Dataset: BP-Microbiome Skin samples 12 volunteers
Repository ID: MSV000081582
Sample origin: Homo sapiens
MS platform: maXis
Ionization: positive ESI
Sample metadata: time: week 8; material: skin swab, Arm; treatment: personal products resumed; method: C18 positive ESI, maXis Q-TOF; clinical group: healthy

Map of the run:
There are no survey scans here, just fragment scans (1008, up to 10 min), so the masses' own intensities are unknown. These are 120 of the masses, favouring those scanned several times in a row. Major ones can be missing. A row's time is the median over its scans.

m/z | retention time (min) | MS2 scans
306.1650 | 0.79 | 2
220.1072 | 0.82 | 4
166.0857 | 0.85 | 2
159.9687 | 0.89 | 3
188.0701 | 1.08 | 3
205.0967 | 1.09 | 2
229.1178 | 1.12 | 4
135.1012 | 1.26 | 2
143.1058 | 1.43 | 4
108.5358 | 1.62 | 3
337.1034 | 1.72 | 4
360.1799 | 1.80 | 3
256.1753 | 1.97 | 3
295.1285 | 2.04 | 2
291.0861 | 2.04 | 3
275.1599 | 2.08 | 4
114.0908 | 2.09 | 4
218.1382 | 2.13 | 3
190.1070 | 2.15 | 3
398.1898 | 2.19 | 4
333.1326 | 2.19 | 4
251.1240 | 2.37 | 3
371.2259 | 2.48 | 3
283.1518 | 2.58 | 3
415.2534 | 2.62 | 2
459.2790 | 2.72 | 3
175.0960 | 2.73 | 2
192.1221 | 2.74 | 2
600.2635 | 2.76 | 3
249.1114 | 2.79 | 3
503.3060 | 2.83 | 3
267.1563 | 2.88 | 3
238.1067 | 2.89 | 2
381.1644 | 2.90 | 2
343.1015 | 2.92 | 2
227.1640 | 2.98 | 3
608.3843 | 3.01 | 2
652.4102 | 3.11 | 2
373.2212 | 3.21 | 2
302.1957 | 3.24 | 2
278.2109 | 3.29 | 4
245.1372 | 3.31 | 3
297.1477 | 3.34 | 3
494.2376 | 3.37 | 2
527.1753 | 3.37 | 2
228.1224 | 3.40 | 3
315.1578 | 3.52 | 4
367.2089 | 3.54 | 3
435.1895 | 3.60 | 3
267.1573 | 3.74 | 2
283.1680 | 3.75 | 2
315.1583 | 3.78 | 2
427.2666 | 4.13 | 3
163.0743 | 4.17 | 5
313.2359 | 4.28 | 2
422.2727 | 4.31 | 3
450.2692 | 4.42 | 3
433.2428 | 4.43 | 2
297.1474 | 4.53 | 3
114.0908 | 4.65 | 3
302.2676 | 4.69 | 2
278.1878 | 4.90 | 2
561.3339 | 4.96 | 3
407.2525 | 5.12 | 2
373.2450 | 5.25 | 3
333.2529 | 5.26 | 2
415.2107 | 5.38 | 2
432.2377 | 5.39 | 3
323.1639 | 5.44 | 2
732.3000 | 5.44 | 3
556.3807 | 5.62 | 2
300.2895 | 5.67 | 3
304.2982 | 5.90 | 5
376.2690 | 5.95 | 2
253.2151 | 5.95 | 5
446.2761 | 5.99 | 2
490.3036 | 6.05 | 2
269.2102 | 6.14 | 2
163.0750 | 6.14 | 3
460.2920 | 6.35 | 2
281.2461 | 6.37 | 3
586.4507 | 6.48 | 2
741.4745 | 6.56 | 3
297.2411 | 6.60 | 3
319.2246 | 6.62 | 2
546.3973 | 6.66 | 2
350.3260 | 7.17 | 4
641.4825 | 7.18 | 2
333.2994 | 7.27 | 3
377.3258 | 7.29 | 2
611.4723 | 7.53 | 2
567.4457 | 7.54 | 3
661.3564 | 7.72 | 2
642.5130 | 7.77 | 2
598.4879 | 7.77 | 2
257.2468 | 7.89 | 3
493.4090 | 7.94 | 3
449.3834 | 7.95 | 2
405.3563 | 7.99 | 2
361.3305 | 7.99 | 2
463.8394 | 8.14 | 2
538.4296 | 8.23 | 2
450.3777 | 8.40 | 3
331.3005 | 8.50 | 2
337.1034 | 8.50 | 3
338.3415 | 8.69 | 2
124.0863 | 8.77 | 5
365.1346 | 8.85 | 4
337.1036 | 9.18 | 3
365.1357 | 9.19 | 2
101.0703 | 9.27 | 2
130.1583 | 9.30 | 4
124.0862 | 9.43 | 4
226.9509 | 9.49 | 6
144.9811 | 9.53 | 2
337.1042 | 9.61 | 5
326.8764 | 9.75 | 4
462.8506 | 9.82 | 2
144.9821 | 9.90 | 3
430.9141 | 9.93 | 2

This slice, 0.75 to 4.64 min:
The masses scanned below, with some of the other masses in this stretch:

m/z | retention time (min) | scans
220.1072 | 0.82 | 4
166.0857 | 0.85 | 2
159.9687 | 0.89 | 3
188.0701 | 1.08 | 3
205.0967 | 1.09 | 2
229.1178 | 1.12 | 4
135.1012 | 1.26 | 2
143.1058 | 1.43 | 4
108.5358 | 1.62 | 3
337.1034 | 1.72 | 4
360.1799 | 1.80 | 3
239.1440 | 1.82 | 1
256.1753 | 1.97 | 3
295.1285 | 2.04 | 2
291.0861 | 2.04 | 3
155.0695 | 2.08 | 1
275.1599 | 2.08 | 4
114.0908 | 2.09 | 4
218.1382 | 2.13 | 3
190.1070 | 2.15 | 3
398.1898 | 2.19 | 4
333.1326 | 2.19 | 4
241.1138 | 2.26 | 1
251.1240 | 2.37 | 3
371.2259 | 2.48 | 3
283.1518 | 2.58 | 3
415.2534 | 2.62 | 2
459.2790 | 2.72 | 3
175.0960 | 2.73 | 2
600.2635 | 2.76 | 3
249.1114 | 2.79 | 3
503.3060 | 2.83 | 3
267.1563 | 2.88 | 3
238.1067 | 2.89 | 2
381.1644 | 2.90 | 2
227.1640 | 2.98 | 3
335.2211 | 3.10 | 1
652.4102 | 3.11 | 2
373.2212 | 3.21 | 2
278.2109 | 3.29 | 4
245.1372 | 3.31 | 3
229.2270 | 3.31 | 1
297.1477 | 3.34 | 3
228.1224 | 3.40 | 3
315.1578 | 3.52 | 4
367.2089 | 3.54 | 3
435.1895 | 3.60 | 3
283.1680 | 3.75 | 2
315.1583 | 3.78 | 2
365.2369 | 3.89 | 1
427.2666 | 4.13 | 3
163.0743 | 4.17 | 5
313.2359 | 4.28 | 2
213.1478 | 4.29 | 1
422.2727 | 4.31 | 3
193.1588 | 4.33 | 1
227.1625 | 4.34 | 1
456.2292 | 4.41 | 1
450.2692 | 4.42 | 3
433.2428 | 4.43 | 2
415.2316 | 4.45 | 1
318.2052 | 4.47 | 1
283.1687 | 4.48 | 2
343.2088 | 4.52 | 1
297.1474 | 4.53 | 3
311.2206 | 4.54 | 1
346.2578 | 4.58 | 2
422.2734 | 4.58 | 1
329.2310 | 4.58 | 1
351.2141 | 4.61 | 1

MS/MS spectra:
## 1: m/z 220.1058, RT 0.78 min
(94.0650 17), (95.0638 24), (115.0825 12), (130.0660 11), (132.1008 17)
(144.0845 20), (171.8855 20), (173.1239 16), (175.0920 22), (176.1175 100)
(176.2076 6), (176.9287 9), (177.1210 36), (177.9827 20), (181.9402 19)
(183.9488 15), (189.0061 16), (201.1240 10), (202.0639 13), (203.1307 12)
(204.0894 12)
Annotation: By mass alone: 94.0650 C6H8N+.

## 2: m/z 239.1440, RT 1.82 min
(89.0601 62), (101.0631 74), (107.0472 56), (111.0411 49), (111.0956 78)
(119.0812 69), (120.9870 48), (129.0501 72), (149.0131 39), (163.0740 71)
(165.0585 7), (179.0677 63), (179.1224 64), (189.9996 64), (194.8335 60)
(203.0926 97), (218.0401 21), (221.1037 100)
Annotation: Losses from the precursor: C2H4O2 to 179.1224. By mass alone: 89.0601 C4H9O2+.

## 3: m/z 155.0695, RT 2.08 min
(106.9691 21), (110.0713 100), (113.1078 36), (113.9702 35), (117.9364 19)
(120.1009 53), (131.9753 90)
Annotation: By mass alone: 120.1009 C5H14NO2+.

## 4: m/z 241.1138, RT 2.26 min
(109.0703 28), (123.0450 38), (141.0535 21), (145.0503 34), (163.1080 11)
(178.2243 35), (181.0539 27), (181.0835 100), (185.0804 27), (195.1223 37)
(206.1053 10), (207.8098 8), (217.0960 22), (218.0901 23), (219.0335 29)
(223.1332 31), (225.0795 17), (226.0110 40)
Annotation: Losses from the precursor: C5H8O4 to 109.0703.

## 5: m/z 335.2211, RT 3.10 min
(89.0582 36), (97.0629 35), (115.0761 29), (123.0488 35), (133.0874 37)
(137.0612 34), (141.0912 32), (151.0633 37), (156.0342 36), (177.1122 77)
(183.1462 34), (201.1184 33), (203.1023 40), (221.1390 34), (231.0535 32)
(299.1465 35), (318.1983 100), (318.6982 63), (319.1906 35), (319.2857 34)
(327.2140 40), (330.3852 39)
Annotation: Best ion formula, uncertain: C20H31O4+. This scan alone may not settle the call. Much of the strong signal is not assigned to this ion.

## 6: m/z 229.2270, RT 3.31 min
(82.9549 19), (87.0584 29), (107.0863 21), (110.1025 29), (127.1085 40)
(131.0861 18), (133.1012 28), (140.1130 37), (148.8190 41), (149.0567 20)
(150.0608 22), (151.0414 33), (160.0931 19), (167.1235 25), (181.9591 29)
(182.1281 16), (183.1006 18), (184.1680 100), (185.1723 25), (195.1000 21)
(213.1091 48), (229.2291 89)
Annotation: Best ion formula, uncertain: C13H29N2O+. The call may need more than this one scan. Much of the strong signal is not assigned to this ion.

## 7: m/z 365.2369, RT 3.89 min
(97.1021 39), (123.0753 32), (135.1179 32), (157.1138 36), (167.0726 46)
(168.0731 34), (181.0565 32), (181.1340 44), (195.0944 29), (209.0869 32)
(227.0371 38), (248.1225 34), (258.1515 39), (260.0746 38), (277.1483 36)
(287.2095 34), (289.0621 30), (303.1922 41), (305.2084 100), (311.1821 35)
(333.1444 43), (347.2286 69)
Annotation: By mass alone: 135.1179 C10H15+, 97.1021 C7H13+.

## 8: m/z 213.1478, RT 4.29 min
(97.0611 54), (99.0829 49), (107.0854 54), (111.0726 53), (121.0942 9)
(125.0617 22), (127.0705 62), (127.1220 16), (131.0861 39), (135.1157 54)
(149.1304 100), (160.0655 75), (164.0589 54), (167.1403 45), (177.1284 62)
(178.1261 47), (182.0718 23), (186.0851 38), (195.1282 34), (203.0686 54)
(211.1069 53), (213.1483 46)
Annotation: The ion is C12H21O3+. This scan alone may not settle the call. Much of the strong signal is not assigned to this ion.

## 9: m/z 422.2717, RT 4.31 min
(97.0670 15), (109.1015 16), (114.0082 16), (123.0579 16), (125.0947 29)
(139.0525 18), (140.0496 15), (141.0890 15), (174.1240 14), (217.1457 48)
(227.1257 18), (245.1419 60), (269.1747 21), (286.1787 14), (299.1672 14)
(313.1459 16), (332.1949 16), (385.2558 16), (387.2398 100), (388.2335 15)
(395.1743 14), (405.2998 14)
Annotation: Best ion formula, uncertain: C20H40NO8+. This scan alone may not settle the call.

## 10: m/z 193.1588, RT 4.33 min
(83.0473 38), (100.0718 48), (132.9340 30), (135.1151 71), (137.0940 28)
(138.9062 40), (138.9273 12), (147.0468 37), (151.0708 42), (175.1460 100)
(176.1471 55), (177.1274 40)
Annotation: The ion is C13H21O+. This scan alone may not settle the call. Much of the strong signal is not assigned to this ion.

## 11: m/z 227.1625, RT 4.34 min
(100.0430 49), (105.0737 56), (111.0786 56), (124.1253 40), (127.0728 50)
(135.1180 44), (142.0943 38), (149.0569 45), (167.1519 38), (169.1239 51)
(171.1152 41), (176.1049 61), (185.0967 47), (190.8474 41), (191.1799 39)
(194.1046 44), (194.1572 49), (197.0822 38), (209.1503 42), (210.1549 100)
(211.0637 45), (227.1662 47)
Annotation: Best ion formula, uncertain: C13H23O3+. The call may need more than this one scan. Much of the strong signal is not assigned to this ion.

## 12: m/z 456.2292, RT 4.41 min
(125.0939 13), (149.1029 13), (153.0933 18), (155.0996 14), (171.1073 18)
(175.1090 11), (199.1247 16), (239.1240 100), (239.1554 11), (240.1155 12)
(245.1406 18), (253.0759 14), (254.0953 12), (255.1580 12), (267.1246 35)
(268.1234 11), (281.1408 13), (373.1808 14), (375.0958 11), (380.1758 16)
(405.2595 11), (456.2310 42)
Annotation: Unassigned.

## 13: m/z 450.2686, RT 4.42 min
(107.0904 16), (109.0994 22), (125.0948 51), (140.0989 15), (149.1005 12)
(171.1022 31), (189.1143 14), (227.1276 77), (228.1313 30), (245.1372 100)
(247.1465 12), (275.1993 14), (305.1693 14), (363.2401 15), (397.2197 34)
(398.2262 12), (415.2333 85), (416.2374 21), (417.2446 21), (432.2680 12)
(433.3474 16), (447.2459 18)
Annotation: Best ion formula, uncertain: C21H40NO9+.
Peaks:
m/z 125.0948 C8H13O+
m/z 171.1022 C9H15O3+
m/z 227.1276 C12H19O4+
m/z 245.1372 C12H21O5+
m/z 247.1465 C19H19+
m/z 275.1993 C18H27O2+
m/z 397.2197 C21H33O7+ (loss of 2 H2O + NH3)
m/z 415.2333 C21H35O8+ (loss of H2O + NH3)

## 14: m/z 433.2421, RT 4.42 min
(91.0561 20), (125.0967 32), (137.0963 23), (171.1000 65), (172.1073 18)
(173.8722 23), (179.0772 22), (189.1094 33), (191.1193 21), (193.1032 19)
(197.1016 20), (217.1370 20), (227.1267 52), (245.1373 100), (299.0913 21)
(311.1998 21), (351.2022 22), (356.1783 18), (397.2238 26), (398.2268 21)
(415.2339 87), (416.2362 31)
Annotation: Best ion formula, uncertain: C21H37O9+.
Peaks:
m/z 125.0967 C8H13O+
m/z 137.0963 C9H13O+
m/z 171.1000 C9H15O3+
m/z 197.1016 C7H17O6+
m/z 227.1267 C12H19O4+
m/z 245.1373 C12H21O5+
m/z 351.2022 C16H31O8+ (loss of C5H6O)
m/z 397.2238 C21H33O7+ (loss of 2 H2O)
m/z 415.2339 C21H35O8+ (loss of H2O)

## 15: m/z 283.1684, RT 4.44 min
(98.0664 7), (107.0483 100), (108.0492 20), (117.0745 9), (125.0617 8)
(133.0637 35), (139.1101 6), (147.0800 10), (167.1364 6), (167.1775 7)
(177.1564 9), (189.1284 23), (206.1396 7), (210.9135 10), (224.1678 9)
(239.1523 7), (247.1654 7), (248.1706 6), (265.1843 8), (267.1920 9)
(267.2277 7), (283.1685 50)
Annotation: Likely formula C19H22O2 ([M+H]+, ion C19H23O2+).
Peaks:
m/z 107.0483 C7H7O+
m/z 133.0637 C9H9O+
m/z 147.0800 C10H11O+
m/z 189.1284 C13H17O+ (loss of C6H6O)
m/z 283.1685 precursor

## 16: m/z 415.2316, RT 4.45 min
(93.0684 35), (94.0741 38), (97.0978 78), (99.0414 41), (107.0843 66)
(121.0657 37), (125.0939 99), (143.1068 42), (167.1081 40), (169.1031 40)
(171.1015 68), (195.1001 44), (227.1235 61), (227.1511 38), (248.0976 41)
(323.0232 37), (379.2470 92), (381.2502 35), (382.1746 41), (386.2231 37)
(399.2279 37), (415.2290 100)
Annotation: The ion is C21H35O8+. This ion alone may not settle the call. Much of the strong signal is not assigned to this ion.

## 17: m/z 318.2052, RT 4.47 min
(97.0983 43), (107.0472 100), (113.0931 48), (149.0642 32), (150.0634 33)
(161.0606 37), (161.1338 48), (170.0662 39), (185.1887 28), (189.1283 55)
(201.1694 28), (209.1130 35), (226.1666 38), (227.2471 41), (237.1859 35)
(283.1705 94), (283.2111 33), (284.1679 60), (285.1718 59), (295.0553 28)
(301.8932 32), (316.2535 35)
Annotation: Best ion formula, uncertain: C19H28NO3+. This scan alone may not settle the call. Much of the strong signal is not assigned to this ion.

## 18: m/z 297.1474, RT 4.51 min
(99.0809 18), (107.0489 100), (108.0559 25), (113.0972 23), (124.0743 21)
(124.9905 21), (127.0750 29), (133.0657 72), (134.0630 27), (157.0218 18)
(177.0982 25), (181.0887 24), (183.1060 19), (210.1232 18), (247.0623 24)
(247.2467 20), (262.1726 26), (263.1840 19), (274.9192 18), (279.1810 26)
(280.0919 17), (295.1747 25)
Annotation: Best ion formula, uncertain: C19H21O3+. This scan alone may not settle the call. Much of the strong signal is not assigned to this ion.

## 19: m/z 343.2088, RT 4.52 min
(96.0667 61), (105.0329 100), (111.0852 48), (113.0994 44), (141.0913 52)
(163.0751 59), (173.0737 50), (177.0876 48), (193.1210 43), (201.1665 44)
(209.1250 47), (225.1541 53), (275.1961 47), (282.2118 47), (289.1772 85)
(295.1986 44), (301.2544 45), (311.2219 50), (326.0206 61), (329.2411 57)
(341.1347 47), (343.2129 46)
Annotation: Losses from the precursor: 3 H2O to 289.1772.

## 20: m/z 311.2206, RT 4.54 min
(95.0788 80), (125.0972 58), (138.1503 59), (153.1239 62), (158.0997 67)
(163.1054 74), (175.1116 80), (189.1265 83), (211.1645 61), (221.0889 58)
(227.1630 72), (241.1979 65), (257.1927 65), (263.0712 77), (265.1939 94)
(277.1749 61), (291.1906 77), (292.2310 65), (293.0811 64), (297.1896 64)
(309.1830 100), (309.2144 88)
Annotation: By mass alone: 125.0972 C8H13O+.

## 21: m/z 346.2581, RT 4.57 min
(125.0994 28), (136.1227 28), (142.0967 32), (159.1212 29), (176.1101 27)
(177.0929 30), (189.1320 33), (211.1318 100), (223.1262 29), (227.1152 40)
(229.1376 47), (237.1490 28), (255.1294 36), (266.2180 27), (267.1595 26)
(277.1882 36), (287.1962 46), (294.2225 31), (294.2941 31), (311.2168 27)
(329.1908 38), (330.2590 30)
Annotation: Best ion formula, uncertain: C18H36NO5+. This scan alone may not settle the call. Much of the strong signal is not assigned to this ion.

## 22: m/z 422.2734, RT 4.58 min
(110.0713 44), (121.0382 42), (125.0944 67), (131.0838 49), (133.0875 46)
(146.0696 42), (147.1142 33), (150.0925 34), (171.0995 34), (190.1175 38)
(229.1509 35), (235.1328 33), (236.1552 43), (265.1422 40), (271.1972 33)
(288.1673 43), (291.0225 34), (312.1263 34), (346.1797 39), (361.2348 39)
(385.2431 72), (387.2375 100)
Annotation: Best ion formula, uncertain: C20H40NO8+. This ion alone may not settle the call. Much of the strong signal is not assigned to this ion.

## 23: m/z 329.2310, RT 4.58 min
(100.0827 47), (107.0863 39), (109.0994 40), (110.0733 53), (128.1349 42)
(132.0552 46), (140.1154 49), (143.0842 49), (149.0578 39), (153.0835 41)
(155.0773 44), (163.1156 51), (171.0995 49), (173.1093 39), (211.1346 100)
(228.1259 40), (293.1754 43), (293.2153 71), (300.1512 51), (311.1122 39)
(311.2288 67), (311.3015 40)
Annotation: Best ion formula, uncertain: C18H33O5+. This scan alone may not settle the call. Much of the strong signal is not assigned to this ion.

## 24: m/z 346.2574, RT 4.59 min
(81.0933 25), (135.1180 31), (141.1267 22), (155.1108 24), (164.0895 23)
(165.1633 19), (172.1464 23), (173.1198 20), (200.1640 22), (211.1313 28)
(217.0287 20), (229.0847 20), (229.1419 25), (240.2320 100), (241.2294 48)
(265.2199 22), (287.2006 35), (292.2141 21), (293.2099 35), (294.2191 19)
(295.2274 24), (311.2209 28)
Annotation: Best ion formula, uncertain: C18H36NO5+. This scan alone may not settle the call.

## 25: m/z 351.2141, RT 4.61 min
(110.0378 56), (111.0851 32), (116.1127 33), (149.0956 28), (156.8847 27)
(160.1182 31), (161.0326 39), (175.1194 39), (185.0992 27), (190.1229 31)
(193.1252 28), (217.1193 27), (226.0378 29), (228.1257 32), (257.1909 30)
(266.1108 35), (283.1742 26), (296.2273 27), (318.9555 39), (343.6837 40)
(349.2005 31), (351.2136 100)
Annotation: Best ion formula, uncertain: C18H32NaO5+. This ion alone may not settle the call. Much of the strong signal is not assigned to this ion.

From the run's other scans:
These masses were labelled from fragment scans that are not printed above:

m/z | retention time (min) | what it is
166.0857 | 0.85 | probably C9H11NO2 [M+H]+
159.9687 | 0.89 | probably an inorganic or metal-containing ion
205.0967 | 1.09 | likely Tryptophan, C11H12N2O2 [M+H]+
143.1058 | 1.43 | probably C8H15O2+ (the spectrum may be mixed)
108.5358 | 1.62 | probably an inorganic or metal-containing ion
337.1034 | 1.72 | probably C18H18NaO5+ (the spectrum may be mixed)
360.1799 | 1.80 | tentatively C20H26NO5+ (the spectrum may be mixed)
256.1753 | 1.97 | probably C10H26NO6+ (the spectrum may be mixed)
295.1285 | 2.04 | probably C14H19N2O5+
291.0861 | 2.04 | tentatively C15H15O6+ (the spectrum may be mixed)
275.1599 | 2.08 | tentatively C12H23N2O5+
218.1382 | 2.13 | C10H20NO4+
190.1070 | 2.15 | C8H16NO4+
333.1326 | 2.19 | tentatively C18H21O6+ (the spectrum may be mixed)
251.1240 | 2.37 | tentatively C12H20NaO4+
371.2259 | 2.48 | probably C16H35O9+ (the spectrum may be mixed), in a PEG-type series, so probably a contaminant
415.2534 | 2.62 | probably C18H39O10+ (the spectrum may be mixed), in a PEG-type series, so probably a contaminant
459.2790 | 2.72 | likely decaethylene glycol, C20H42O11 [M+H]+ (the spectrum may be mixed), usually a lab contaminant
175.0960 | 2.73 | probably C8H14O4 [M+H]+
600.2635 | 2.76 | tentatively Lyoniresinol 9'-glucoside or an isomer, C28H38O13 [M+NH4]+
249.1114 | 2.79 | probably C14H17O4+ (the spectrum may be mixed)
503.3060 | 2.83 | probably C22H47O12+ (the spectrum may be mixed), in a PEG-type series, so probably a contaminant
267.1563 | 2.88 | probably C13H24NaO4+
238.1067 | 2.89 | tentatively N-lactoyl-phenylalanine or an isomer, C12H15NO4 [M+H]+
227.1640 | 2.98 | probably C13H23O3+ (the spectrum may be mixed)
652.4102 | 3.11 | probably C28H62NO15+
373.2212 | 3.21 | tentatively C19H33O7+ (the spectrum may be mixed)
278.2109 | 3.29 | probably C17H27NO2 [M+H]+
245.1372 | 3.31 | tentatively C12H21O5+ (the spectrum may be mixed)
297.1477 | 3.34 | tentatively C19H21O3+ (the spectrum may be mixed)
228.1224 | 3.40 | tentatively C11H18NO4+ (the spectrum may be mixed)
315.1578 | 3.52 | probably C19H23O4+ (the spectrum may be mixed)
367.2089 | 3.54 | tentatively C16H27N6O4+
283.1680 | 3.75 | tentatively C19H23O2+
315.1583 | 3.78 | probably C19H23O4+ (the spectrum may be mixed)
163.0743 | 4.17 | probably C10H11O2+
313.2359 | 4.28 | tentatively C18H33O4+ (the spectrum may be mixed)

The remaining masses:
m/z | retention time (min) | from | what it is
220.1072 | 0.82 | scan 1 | no label
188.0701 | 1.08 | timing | probably [M+H-NH3]+ of the molecule that gives 205.0967 (likely Tryptophan)
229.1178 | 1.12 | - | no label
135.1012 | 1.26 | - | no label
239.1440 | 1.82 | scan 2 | no label
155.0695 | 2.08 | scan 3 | no label
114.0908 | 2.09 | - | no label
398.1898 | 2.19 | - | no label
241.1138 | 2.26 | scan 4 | no label
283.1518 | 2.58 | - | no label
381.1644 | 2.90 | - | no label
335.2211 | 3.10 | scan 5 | tentatively C20H31O4+ (the spectrum may be mixed)
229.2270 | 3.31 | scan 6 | tentatively C13H29N2O+ (the spectrum may be mixed)
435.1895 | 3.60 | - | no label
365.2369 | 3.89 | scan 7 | no label
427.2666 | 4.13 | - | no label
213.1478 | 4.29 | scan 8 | probably C12H21O3+ (the spectrum may be mixed)
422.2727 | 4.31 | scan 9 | tentatively C20H40NO8+
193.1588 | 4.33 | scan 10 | probably C13H21O+ (the spectrum may be mixed)
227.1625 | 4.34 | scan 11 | tentatively C13H23O3+ (the spectrum may be mixed)
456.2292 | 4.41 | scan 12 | no label
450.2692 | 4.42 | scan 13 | tentatively C21H40NO9+
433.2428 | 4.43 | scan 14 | tentatively C21H37O9+
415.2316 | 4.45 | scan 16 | probably C21H35O8+ (the spectrum may be mixed)
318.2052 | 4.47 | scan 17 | tentatively C19H28NO3+ (the spectrum may be mixed)
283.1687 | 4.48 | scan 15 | probably C19H22O2 [M+H]+
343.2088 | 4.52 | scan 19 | no label
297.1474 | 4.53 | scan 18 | tentatively C19H21O3+ (the spectrum may be mixed)
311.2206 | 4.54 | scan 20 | no label
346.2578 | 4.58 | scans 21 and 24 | tentatively C18H36NO5+ (the spectrum may be mixed)
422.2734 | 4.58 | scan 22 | tentatively C20H40NO8+ (the spectrum may be mixed)
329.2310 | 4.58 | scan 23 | tentatively C18H33O5+ (the spectrum may be mixed)
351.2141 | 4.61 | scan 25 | tentatively C18H32NaO5+ (the spectrum may be mixed)

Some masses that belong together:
- At 1.09 min, 2 masses probably come from one molecule, likely Tryptophan (C11H12N2O2): 205.0967 [M+H]+ and 188.0701 [M+H-NH3]+.